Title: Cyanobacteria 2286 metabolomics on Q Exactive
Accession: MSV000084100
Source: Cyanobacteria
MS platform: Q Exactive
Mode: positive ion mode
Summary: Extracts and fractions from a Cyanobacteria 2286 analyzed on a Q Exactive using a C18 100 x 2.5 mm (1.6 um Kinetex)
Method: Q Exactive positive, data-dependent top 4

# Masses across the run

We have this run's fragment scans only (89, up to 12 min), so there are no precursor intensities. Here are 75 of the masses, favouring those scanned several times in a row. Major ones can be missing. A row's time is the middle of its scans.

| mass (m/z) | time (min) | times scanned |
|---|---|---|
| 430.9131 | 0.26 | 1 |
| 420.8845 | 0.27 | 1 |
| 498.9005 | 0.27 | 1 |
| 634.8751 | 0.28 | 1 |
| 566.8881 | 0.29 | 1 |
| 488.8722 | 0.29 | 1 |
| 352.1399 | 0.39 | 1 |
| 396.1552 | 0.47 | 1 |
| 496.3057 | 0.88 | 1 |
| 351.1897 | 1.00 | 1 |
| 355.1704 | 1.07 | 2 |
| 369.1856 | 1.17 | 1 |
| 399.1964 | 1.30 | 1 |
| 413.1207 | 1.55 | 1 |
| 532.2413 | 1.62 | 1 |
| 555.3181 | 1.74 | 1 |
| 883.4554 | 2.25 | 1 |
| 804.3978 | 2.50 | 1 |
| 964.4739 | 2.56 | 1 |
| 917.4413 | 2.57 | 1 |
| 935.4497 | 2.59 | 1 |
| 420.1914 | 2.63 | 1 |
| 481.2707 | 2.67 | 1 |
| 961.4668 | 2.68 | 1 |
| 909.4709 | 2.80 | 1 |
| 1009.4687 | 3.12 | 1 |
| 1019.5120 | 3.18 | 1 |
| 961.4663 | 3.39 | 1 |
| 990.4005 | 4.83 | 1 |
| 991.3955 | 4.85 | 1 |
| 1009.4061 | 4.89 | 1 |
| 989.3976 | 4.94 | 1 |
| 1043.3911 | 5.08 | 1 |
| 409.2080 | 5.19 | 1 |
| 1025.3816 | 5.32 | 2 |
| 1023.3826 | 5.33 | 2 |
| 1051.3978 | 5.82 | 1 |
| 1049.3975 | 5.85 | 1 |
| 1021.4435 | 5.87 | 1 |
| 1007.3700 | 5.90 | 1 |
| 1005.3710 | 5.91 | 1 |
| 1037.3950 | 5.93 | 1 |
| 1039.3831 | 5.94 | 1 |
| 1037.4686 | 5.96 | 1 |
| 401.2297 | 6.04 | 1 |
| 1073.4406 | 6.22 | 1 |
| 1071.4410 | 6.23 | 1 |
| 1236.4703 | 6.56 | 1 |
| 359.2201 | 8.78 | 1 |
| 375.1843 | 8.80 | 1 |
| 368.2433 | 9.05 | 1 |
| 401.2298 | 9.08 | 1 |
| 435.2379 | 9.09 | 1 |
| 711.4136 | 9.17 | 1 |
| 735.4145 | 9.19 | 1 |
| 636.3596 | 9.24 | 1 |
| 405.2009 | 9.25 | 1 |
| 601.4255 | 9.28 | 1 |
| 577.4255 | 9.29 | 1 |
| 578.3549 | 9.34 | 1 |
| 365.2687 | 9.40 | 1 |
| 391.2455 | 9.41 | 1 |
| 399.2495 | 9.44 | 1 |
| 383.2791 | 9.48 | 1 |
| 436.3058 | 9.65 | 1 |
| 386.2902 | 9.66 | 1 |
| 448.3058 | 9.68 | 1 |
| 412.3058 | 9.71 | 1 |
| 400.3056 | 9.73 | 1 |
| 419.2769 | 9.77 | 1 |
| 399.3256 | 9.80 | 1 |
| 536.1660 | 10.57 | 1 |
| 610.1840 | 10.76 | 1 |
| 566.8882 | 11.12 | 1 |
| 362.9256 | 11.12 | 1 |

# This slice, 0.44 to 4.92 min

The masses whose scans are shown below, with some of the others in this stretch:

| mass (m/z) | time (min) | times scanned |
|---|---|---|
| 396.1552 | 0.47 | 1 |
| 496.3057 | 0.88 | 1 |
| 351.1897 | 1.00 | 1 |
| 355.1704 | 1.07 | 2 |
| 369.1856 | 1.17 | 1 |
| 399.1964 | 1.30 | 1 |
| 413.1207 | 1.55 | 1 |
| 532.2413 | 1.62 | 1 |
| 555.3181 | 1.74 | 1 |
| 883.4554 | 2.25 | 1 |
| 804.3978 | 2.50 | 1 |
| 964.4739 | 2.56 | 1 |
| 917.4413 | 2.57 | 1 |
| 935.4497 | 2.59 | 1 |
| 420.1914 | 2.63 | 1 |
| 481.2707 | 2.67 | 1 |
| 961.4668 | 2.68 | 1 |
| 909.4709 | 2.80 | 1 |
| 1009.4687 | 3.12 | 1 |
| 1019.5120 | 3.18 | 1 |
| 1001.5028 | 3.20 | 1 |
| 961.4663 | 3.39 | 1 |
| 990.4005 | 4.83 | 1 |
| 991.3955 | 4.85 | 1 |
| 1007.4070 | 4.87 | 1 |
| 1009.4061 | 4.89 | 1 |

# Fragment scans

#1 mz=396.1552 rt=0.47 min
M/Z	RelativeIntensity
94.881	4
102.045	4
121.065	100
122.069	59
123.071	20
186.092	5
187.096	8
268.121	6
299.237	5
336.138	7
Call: Formula candidates: C21H22N3O5+ 0.42.

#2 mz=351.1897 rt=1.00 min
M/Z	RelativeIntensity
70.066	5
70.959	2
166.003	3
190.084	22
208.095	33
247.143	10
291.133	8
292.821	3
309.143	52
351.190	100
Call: Ion C16H28N2NaO5+, likely [M+Na]+ of C16H28N2O5; structure open.
Assigned peaks:
m/z 70.066 C4H8N+
m/z 190.084 C9H13NNaO2+
m/z 208.095 C9H15NNaO3+
m/z 247.143 C12H20N2NaO2+
m/z 291.133 C13H20N2NaO4+
m/z 309.143 C13H22N2NaO5+
m/z 351.190 precursor

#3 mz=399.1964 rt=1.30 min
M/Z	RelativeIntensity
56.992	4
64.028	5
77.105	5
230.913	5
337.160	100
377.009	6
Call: Likely COCN(CO)c1nc(N(COC)COC)nc(N(COC)COC)n1 (C14H28N6O6, [M+Na]+).
Assigned peaks:
m/z 337.160 C12H22N6NaO4+
Possible structures for C14H28N6O6 [M+Na]+ (probability):
COCN(CO)c1nc(N(COC)COC)nc(N(COC)COC)n1 0.73
not listed 0.27

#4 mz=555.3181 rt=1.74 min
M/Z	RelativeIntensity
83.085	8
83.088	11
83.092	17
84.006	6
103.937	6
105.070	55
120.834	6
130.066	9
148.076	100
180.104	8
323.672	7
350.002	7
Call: Small ions: 130.066 C9H8N+, 105.070 C8H9+, 83.085 C6H11+.

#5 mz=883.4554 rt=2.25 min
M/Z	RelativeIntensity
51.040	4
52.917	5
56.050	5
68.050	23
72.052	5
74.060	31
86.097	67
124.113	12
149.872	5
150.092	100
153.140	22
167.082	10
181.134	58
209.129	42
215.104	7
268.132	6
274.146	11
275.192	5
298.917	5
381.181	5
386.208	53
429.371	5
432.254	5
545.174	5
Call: Small ions: 153.140 C9H17N2+, 124.113 C8H14N+, 86.097 C5H12N+, 74.060 C3H8NO+, 68.050 C4H6N+.

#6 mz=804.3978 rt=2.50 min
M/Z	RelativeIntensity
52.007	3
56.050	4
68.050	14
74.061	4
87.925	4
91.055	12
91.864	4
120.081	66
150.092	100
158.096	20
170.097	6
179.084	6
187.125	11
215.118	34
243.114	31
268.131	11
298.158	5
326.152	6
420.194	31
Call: Small ions: 170.097 C12H12N+, 158.096 C11H12N+, 120.081 C8H10N+, 91.055 C7H7+, 68.050 C4H6N+.

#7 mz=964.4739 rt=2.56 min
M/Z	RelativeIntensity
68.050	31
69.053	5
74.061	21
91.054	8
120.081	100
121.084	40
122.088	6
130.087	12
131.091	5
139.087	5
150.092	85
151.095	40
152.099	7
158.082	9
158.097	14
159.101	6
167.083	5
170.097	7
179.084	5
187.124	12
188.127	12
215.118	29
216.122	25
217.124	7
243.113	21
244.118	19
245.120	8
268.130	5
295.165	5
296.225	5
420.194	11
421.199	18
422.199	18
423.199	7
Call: Small ions: 170.097 C12H12N+, 158.097 C11H12N+, 158.082 C7H12NO3+, 130.087 C6H12NO2+, 120.081 C8H10N+, 91.054 C7H7+, 74.061 C3H8NO+, 68.050 C4H6N+.

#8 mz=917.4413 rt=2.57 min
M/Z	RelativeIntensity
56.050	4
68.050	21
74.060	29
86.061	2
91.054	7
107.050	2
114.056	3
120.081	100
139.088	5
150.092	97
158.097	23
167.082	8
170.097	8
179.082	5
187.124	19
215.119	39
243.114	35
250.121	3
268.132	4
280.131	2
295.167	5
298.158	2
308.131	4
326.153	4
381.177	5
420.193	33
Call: Small ions: 170.097 C12H12N+, 158.097 C11H12N+, 120.081 C8H10N+, 91.054 C7H7+, 74.060 C3H8NO+, 68.050 C4H6N+.

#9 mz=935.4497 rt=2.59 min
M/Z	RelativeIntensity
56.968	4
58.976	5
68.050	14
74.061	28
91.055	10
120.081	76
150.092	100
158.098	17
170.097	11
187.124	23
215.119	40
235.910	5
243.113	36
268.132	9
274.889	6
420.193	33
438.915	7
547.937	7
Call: Small ions: 170.097 C12H12N+, 158.098 C11H12N+, 120.081 C8H10N+, 91.055 C7H7+, 74.061 C3H8NO+, 68.050 C4H6N+.

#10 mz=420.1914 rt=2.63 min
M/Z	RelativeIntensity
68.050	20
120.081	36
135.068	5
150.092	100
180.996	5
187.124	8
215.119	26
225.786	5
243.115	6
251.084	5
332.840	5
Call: Ion C24H26N3O4+, likely [M+H]+ of C24H25N3O4; structure open.
Assigned peaks:
m/z 68.050 C4H6N+
m/z 120.081 C8H10N+
m/z 150.092 C9H12NO+
m/z 187.124 C12H15N2+
m/z 215.119 C13H15N2O+
Possible structures for C24H25N3O4 [M+H]+ (probability):
CN1C(=O)C(Cc2ccccc2)NC(=O)C2CC=CN2C(=O)C1Cc1ccc(O)cc1 (in silico) 0.16
not listed 0.84

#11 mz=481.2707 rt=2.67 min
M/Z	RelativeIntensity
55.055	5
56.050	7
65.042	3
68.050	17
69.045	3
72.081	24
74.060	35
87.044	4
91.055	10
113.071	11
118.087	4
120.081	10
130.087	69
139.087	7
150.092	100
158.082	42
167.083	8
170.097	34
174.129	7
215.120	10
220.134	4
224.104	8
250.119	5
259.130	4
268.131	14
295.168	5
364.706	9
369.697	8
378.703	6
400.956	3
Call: Formula candidates: C28H37N2O5+ 0.44. Small ions: 174.129 C12H16N+, 170.097 C12H12N+, 158.082 C7H12NO3+, 139.087 C7H11N2O+, 120.081 C8H10N+, 113.071 C5H9N2O+, 91.055 C7H7+, 74.060 C3H8NO+, 72.081 C4H10N+, 68.050 C4H6N+, 56.050 C3H6N+, 55.055 C4H7+.

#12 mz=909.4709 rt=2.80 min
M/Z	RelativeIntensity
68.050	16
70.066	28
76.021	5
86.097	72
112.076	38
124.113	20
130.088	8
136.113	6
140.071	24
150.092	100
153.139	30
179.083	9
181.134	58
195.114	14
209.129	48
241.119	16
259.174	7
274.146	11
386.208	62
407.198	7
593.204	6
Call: Small ions: 153.139 C9H17N2+, 140.071 C7H10NO2+, 136.113 C9H14N+, 124.113 C8H14N+, 86.097 C5H12N+, 70.066 C4H8N+, 68.050 C4H6N+.

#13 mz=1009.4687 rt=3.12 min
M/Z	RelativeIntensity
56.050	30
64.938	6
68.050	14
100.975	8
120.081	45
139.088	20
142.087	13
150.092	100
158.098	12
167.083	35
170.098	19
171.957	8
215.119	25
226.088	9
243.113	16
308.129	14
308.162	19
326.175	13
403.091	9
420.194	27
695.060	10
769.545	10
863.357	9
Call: Small ions: 158.098 C11H12N+, 142.087 C7H12NO2+, 139.088 C7H11N2O+, 120.081 C8H10N+, 68.050 C4H6N+, 56.050 C3H6N+.

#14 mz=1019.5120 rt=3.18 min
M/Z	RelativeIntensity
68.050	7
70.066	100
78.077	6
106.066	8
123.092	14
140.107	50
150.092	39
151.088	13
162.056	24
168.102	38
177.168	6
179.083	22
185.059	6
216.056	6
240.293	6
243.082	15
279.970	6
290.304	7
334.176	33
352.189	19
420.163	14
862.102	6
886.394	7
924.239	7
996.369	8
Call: Small ions: 150.092 C9H12NO+, 123.092 C7H11N2+, 106.066 C7H8N+, 70.066 C4H8N+, 68.050 C4H6N+.

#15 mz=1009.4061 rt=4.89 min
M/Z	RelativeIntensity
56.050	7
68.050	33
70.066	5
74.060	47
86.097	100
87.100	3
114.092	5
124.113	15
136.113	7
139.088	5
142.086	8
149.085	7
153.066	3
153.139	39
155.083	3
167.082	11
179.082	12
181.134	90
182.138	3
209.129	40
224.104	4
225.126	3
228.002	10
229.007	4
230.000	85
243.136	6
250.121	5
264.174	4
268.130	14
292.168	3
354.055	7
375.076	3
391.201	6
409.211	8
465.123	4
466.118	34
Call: Small ions: 153.139 C9H17N2+, 139.088 C7H11N2O+, 136.113 C9H14N+, 124.113 C8H14N+, 86.097 C5H12N+, 74.060 C3H8NO+, 70.066 C4H8N+, 68.050 C4H6N+, 56.050 C3H6N+.

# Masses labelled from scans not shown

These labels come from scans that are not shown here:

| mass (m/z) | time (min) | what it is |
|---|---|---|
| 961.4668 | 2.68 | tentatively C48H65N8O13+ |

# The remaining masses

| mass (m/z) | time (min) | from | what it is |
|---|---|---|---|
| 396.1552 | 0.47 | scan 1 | unassigned |
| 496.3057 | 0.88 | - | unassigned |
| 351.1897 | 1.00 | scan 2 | probably C16H28N2O5 [M+Na]+ |
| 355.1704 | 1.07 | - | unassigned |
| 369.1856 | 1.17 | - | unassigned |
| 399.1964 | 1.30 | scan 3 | likely COCN(CO)c1nc(N(COC)COC)nc(N(COC)COC)n1, C14H28N6O6 [M+Na]+, usually a lab contaminant |
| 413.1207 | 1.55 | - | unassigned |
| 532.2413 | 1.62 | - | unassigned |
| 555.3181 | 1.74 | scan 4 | unassigned |
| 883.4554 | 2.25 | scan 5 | unassigned |
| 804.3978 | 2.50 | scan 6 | unassigned |
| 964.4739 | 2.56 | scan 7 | unassigned |
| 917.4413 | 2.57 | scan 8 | unassigned |
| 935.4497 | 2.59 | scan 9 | unassigned |
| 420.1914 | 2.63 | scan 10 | probably C24H25N3O4 [M+H]+ |
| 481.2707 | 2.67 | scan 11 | unassigned |
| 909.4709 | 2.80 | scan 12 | unassigned |
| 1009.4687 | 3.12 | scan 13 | unassigned |
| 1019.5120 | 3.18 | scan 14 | unassigned |
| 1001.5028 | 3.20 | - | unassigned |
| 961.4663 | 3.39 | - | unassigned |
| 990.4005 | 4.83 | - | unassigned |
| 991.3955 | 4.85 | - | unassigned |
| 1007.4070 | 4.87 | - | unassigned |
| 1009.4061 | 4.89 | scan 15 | unassigned |